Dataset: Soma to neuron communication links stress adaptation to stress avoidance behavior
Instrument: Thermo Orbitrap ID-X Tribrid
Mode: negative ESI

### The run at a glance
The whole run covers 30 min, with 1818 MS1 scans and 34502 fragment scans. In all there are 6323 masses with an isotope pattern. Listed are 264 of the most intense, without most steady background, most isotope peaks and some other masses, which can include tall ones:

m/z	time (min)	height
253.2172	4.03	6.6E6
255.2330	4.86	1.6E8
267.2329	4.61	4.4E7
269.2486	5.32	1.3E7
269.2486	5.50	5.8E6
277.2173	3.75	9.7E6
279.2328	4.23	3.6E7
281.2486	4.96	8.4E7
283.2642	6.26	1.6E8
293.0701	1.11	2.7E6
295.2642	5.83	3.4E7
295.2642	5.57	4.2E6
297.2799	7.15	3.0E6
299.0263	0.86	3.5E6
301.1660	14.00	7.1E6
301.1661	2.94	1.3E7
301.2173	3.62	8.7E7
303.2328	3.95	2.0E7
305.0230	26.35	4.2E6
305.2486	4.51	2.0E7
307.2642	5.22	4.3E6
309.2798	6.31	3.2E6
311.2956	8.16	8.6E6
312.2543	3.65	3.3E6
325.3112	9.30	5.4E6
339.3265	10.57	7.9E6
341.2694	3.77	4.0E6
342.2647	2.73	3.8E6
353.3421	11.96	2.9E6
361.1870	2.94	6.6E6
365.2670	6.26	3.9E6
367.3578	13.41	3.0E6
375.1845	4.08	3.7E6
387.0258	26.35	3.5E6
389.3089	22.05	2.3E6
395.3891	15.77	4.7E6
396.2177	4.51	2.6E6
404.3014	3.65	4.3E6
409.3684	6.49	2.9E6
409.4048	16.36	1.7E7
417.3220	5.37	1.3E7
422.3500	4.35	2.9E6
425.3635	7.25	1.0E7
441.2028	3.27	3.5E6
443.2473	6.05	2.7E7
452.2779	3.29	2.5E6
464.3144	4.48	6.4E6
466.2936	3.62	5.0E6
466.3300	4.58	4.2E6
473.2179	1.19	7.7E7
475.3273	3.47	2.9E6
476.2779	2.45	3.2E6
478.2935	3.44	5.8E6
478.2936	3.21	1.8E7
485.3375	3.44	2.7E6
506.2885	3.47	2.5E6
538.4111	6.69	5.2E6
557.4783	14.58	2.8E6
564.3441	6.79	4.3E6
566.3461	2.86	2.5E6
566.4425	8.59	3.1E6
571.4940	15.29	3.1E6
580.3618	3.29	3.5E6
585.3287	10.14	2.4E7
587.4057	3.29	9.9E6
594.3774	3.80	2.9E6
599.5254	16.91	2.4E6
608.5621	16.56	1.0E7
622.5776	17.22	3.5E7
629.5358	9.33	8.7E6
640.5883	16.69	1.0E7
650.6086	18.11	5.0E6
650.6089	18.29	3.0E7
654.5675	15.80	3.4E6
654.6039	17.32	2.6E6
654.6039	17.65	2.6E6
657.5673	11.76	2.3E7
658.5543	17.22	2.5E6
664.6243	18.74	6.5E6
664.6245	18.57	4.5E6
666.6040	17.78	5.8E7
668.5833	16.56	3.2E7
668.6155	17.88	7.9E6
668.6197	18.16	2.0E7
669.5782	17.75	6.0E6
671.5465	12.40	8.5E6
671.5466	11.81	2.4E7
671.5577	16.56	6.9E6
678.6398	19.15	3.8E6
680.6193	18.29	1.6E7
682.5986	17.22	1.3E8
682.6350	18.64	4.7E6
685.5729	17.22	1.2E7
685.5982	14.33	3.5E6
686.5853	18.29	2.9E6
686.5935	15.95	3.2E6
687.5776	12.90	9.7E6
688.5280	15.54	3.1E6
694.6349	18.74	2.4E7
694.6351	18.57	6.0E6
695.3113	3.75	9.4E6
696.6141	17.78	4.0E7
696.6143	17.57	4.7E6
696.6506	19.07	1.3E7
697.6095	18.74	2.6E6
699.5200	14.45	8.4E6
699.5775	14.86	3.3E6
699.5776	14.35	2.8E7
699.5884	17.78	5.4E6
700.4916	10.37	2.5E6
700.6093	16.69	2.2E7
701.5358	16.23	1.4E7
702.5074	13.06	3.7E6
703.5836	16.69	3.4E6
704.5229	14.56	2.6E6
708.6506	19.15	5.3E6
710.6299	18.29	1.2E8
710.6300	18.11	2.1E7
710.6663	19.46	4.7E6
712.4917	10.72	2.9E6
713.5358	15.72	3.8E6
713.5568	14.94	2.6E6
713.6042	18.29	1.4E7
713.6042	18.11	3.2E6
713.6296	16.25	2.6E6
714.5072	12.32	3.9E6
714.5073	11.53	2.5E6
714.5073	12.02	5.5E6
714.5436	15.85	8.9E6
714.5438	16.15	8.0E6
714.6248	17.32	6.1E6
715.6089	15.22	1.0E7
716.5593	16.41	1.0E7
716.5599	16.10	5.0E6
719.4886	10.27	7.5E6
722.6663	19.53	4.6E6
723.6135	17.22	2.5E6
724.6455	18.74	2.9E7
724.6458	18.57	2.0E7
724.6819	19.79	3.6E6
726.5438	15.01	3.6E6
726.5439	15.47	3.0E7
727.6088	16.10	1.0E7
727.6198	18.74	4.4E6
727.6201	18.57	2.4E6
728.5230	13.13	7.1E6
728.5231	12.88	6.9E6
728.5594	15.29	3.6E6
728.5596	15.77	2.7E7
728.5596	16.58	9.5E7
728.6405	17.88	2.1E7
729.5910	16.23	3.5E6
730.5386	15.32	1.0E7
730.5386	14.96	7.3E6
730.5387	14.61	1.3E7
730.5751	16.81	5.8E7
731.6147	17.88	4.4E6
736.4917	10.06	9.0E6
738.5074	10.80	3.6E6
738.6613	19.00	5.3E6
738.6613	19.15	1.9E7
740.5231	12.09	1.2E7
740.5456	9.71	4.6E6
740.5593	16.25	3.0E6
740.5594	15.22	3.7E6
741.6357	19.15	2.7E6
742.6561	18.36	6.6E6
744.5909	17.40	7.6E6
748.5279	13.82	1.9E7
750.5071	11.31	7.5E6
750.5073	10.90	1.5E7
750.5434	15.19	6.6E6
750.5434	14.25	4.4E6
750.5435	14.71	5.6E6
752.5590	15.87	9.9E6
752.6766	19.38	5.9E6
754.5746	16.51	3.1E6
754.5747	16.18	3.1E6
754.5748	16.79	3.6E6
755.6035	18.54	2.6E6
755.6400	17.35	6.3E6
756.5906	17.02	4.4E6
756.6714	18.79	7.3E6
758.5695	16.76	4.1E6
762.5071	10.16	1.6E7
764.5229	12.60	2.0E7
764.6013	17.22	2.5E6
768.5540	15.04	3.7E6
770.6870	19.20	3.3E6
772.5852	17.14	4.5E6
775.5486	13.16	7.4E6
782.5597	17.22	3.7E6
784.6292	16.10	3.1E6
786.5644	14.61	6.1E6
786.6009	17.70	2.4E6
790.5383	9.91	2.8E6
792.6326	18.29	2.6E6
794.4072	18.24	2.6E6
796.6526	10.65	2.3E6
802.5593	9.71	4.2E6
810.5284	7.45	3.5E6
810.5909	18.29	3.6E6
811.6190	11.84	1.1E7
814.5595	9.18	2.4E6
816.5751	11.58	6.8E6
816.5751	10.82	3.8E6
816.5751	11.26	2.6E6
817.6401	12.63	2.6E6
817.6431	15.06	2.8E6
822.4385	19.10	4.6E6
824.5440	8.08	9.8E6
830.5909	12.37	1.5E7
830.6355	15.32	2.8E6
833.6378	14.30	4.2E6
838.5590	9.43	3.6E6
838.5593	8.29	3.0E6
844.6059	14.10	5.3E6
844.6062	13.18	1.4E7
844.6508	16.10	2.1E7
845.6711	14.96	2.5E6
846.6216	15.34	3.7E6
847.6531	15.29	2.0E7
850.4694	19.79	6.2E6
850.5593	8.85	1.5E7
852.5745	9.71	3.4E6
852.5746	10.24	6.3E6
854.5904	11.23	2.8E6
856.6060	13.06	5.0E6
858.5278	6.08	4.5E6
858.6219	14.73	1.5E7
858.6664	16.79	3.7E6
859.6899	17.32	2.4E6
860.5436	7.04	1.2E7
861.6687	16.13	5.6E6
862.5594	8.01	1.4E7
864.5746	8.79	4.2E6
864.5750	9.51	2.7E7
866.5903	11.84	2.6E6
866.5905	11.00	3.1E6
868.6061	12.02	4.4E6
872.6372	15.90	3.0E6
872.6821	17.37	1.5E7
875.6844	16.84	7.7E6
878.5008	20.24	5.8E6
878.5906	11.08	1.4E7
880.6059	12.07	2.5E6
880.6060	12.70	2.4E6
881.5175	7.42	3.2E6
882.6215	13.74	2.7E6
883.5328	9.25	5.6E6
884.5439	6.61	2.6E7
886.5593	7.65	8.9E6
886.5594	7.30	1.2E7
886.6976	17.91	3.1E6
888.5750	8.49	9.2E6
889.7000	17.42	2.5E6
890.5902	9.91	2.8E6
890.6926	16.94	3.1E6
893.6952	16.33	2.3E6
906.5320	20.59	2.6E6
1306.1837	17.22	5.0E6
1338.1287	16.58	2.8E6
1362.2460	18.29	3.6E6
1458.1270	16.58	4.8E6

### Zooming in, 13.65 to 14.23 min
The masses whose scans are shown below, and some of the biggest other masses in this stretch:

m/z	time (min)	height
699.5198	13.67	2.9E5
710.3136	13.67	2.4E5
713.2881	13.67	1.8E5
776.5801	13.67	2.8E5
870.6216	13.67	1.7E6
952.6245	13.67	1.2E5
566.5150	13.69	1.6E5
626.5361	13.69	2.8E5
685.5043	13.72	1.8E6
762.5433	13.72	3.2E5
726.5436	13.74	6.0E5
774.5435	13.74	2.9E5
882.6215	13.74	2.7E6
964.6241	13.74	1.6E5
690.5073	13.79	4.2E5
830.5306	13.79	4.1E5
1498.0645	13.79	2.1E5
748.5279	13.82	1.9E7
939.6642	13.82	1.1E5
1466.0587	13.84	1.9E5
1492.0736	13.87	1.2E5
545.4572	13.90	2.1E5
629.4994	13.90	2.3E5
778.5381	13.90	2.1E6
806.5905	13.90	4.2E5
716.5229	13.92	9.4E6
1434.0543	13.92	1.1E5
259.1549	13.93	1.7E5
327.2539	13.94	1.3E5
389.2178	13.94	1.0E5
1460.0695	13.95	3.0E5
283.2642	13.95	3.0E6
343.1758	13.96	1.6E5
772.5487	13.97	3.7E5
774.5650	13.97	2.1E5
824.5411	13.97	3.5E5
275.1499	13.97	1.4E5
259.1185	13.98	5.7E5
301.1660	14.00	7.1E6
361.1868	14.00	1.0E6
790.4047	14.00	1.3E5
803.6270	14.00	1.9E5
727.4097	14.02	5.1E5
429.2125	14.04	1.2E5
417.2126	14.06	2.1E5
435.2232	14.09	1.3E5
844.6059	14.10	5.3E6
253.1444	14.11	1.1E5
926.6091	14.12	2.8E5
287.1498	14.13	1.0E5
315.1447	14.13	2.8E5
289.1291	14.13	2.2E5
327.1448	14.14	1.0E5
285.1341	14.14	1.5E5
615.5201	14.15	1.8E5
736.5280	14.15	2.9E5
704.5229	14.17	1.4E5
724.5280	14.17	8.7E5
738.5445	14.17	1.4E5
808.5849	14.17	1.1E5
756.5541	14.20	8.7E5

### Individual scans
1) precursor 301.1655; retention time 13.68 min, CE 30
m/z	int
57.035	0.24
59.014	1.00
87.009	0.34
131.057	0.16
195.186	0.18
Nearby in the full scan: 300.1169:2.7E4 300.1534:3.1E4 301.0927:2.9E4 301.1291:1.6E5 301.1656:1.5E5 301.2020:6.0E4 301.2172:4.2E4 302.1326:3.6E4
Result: Ion formula C15H25O6-; adduct and structure open.
Assigned peaks:
57.035 = C3H5O-
59.014 = C2H3O2-
87.009 = C3H3O3-

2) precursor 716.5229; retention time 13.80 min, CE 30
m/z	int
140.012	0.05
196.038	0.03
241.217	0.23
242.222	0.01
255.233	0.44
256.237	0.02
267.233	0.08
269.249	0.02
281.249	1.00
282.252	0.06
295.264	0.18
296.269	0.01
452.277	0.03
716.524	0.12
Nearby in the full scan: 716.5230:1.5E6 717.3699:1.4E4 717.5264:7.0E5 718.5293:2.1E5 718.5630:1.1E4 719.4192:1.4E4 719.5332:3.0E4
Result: [M-H]- of PE 34:1, C39H76NO8P (rule-based lipid annotation). Only the total of carbons and double bonds is known.
Assigned peaks:
140.012 = C2H7NO4P-
241.217 = C15H29O2-
255.233 = C16H31O2-
267.233 = C17H31O2-
281.249 = C18H33O2-
295.264 = C19H35O2-
716.524 = C39H75NO8P- (precursor)

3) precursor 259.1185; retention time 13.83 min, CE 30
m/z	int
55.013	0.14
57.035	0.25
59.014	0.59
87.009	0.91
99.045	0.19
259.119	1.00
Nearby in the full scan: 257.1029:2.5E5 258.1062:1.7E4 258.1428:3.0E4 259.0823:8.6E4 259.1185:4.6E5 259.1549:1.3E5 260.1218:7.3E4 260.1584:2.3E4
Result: Ion formula C12H19O6-; adduct and structure open.
Assigned peaks:
57.035 = C3H5O-
59.014 = C2H3O2-
87.009 = C3H3O3- (C9H16O3 lost)
99.045 = C5H7O2- (C7H12O4 lost)
259.119 = C12H19O6- (precursor)

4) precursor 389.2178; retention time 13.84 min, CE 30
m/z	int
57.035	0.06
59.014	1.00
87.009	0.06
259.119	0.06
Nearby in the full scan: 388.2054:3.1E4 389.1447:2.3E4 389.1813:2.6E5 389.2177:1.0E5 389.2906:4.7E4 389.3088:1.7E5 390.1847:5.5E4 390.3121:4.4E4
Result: Ion formula C19H33O8-; adduct and structure open.
Assigned peaks:
57.035 = C3H5O-
59.014 = C2H3O2-
87.009 = C3H3O3-
259.119 = C12H19O6- (C7H14O2 lost)

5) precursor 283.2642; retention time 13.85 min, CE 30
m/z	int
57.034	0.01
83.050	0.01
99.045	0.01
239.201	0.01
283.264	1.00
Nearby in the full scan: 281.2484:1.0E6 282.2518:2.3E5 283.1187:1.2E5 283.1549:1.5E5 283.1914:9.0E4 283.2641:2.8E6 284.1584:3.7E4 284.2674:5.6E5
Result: Ion formula C18H35O2-; adduct and structure open. Likely class: Fatty Acyls. Possibly formed in the source.
Assigned peaks:
57.034 = C3H5O-
83.050 = C5H7O-
99.045 = C5H7O2- (C13H28 lost)
239.201 = C15H27O2- (C3H8 lost)
283.264 = C18H35O2- (precursor)

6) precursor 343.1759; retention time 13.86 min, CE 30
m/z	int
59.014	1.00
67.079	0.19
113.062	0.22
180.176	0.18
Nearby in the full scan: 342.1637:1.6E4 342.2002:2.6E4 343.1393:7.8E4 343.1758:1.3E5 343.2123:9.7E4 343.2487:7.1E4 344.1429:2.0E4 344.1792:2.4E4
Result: Ion formula C17H27O7-; adduct and structure open.
Assigned peaks:
59.014 = C2H3O2-
113.062 = C6H9O2-

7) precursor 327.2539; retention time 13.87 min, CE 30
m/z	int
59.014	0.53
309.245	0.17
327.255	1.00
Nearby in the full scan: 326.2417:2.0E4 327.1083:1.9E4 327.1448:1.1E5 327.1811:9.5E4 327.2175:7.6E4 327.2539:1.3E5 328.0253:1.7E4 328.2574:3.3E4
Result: Ion formula C19H35O4-; adduct and structure open.
Assigned peaks:
59.014 = C2H3O2-
327.255 = C19H35O4- (precursor)

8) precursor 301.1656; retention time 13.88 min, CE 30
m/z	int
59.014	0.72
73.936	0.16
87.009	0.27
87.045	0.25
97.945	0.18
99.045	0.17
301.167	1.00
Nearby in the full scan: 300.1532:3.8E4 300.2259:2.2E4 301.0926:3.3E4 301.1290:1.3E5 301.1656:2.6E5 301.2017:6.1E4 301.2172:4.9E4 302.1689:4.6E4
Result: Ion formula C15H25O6-; adduct and structure open.
Assigned peaks:
59.014 = C2H3O2-
87.009 = C3H3O3-
87.045 = C4H7O2-
99.045 = C5H7O2-
301.167 = C15H25O6- (precursor)

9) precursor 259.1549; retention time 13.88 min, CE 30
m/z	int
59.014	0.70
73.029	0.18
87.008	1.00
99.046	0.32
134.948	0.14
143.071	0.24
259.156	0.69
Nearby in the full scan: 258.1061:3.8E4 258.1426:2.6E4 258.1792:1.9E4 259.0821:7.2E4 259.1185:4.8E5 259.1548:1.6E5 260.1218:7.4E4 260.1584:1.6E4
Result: Ion formula C13H23O5-; adduct and structure open.
Assigned peaks:
59.014 = C2H3O2-
73.029 = C3H5O2- (C10H18O3 lost)
87.008 = C3H3O3- (C10H20O2 lost)
99.046 = C5H7O2- (C8H16O3 lost)
143.071 = C7H11O3- (C6H12O2 lost)
259.156 = C13H23O5- (precursor)

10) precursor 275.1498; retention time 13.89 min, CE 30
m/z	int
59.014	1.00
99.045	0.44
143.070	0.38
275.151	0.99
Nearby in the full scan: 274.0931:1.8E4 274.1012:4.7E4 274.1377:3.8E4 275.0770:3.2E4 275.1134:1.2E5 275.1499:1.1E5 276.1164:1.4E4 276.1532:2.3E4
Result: Ion formula C13H23O6-; adduct and structure open.
Assigned peaks:
59.014 = C2H3O2-
99.045 = C5H7O2- (C8H16O4 lost)
143.070 = C7H11O3- (C6H12O3 lost)
275.151 = C13H23O6- (precursor)

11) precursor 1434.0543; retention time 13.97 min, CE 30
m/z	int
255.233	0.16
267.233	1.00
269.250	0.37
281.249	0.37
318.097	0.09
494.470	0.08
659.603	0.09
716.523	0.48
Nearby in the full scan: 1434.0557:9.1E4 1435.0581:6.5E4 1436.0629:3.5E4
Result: Elutes with scan 2, and together they fit one molecule, C39H76NO8P, as [M-H]- there and [2M-H]- here. The ion is then C78H151N2O16P2-.
Assigned peaks:
255.233 = C16H31O2-
267.233 = C17H31O2-
281.249 = C18H33O2-
318.097 = C16H16NO6-

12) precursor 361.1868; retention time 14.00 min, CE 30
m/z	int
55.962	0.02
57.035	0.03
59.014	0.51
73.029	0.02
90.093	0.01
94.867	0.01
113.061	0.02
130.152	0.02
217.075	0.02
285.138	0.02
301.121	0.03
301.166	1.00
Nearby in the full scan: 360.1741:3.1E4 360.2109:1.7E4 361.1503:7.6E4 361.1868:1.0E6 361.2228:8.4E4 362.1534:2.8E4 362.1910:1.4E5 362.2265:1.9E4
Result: Ion formula C17H29O8-; adduct and structure open. Another ion of the same compound would help confirm this.
Assigned peaks:
59.014 = C2H3O2-
301.166 = C15H25O6- (C2H4O2 lost)

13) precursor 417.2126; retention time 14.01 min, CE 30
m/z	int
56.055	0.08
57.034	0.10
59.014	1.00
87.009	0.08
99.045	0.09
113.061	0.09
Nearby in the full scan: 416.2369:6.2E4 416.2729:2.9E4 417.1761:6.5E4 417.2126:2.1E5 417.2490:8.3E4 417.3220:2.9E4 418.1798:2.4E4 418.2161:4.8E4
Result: Ion formula C20H33O9-; adduct and structure open.
Assigned peaks:
57.034 = C3H5O-
59.014 = C2H3O2-
87.009 = C3H3O3-
99.045 = C5H7O2-
113.061 = C6H9O2-

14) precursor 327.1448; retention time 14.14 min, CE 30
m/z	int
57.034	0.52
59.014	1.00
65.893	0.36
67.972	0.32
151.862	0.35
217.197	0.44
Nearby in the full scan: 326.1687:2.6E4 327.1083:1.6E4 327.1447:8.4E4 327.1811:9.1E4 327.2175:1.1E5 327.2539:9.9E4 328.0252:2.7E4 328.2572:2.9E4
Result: Ion formula C16H23O7-; adduct and structure open. A better scan would help confirm this. The spectrum may be mixed.
Assigned peaks:
57.034 = C3H5O-
59.014 = C2H3O2-

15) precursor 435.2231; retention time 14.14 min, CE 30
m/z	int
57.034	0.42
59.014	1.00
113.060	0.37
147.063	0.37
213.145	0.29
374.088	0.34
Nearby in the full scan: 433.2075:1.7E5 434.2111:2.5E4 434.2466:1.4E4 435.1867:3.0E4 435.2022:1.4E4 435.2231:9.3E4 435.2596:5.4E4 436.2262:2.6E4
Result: Tentative composition C20H35O10-. The spectrum may be mixed.
Assigned peaks:
57.034 = C3H5O-
59.014 = C2H3O2-
113.060 = C6H9O2-

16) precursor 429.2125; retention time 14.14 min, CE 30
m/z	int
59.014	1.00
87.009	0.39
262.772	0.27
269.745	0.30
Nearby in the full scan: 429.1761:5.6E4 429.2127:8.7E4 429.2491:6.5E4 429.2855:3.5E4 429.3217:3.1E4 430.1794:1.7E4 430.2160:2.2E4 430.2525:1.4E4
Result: Tentative composition C21H33O9-. The spectrum may be mixed.
Assigned peaks:
59.014 = C2H3O2-
87.009 = C3H3O3-

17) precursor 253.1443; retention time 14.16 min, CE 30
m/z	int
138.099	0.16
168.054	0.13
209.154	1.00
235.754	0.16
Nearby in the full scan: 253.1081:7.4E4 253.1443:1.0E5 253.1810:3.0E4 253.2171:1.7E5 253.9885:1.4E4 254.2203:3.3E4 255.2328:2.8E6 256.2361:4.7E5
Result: C14H21O4-; most likely C14H22O4 as [M-H]-. No structure assigned. The spectrum may be mixed.
Assigned peaks:
209.154 = C13H21O2- (CO2 lost)
Possible structures for C14H22O4 [M-H]- (probability):
C=C1C(=O)OC(CCCCCCCC)C1C(=O)O, p=0.26
4-methyl-2-octyl-5-oxo-2H-furan-3-carboxylic acid, CCCCCCCCC1OC(=O)C(C)=C1C(=O)O, p=0.03
not listed, p=0.71

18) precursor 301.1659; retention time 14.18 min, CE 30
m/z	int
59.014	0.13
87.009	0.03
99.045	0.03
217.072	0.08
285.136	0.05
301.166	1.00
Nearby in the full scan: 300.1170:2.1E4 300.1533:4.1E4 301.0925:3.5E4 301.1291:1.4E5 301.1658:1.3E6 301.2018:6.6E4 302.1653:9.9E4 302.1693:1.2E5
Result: Tentative composition C15H25O6-.
Assigned peaks:
59.014 = C2H3O2-
87.009 = C3H3O3-
99.045 = C5H7O2-
217.072 = C9H13O6- (C6H12 lost)
301.166 = C15H25O6- (precursor)

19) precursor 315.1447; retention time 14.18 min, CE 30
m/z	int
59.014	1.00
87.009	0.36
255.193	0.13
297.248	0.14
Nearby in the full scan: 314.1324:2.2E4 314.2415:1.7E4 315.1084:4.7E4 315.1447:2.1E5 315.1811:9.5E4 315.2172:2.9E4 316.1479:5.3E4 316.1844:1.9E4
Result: Tentative composition C15H23O7-.
Assigned peaks:
59.014 = C2H3O2-
87.009 = C3H3O3-

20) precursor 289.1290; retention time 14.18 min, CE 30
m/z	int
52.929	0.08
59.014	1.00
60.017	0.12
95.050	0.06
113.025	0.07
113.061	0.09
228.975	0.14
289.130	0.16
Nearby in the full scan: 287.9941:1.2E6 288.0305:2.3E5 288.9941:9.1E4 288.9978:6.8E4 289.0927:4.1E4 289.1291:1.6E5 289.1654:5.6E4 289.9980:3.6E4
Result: Ion formula C13H21O7-; adduct and structure open. A better scan would help confirm this. The spectrum may be mixed.
Assigned peaks:
59.014 = C2H3O2-
95.050 = C6H7O- (C7H14O6 lost)
113.025 = C5H5O3- (C8H16O4 lost)
113.061 = C6H9O2- (C7H12O5 lost)
289.130 = C13H21O7- (precursor)

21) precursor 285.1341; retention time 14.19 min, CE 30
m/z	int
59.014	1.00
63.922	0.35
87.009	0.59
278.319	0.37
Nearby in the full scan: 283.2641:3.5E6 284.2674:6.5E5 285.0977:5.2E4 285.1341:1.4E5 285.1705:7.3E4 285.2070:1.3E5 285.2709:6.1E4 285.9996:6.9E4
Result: C14H21O6-; most likely C14H22O6 as [M-H]-. No structure assigned. The spectrum may be mixed.
Assigned peaks:
59.014 = C2H3O2-
87.009 = C3H3O3- (C11H18O3 lost)

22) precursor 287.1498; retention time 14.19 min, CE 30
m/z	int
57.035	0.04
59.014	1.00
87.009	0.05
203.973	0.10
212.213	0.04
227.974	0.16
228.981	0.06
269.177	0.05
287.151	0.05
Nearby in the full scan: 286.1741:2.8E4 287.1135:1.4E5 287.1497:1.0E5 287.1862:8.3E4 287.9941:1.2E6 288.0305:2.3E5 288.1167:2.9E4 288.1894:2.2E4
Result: Tentative composition C14H23O6-. The spectrum may be mixed.
Assigned peaks:
57.035 = C3H5O-
59.014 = C2H3O2-
87.009 = C3H3O3-
287.151 = C14H23O6- (precursor)

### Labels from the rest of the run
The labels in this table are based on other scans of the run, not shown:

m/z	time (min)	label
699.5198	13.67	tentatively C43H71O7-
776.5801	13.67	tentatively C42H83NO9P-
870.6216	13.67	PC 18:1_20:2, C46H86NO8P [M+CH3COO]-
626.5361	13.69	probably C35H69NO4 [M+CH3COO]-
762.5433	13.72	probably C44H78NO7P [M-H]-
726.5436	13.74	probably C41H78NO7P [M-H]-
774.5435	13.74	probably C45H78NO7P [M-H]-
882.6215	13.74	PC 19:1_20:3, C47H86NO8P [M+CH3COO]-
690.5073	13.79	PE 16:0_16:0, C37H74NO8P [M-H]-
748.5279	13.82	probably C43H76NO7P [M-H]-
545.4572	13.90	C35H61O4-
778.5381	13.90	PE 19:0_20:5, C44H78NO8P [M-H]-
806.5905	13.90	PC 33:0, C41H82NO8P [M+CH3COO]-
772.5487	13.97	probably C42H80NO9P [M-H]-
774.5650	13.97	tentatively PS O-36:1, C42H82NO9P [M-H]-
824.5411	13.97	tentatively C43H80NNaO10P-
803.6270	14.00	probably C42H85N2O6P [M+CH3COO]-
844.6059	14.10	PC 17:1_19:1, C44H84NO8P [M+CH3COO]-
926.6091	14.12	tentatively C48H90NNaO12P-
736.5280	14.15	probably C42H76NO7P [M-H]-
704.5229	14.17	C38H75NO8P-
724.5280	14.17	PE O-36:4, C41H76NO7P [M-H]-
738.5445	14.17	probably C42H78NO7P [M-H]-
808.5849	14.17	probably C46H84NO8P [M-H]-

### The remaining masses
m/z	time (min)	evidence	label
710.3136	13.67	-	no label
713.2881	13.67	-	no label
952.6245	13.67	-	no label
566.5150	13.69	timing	probably [M-H]- of the molecule that gives 626.5361 (C35H69NO4)
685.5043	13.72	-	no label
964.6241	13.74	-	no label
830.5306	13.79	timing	probably [M-H+CH3COONa]- of the molecule that gives 748.5279 (C43H76NO7P)
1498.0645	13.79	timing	probably [2M-H]- of the molecule that gives 748.5279 (C43H76NO7P)
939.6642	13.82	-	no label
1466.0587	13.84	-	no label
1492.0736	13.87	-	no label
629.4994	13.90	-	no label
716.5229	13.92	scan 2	PE 34:1, C39H76NO8P [M-H]-
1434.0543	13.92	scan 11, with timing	probably [2M-H]- of the molecule that gives 716.5229 (PE 34:1)
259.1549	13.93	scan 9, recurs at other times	C13H23O5- (perhaps background, or a peak's tail)
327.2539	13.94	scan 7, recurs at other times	C19H35O4- (perhaps background, or a peak's tail)
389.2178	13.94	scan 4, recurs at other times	C19H33O8- (perhaps background, or a peak's tail)
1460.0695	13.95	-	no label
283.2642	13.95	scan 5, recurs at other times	C18H35O2- (perhaps background, or a peak's tail)
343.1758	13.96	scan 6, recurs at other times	C17H27O7- (perhaps background, or a peak's tail)
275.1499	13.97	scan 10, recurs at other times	C13H23O6- (perhaps background, or a peak's tail)
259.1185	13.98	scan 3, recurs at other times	C12H19O6- (perhaps background, or a peak's tail)
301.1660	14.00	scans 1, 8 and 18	C15H25O6-
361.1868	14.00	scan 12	probably C17H29O8-
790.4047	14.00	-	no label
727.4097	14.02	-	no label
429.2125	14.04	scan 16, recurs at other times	tentatively C21H33O9- (the spectrum may be mixed) (perhaps background, or a peak's tail)
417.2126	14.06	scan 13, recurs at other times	C20H33O9- (perhaps background, or a peak's tail)
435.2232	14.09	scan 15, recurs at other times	tentatively C20H35O10- (the spectrum may be mixed) (perhaps background, or a peak's tail)
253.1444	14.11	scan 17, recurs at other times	probably C14H22O4 [M-H]- (the spectrum may be mixed) (perhaps background, or a peak's tail)
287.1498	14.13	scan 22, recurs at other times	tentatively C14H23O6- (the spectrum may be mixed) (perhaps background, or a peak's tail)
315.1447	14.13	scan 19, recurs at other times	tentatively C15H23O7- (perhaps background, or a peak's tail)
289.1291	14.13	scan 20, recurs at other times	probably C13H21O7- (the spectrum may be mixed) (perhaps background, or a peak's tail)
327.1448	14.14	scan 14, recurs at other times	probably C16H23O7- (the spectrum may be mixed) (perhaps background, or a peak's tail)
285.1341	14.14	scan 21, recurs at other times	probably C14H22O6 [M-H]- (the spectrum may be mixed) (perhaps background, or a peak's tail)
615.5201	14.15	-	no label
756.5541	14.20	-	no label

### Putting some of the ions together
- At 13.69 min, 2 masses probably come from one molecule, C35H69NO4: 626.5361 [M+CH3COO]- and 566.5150 [M-H]-.
- At 13.82 min, 3 masses probably come from one molecule, C43H76NO7P: 748.5279 [M-H]-, 830.5306 [M-H+CH3COONa]- and 1498.0645 [2M-H]-.
- At 13.92 min, 2 masses probably come from one molecule, PE 34:1 (C39H76NO8P): 716.5229 [M-H]- and 1434.0543 [2M-H]-.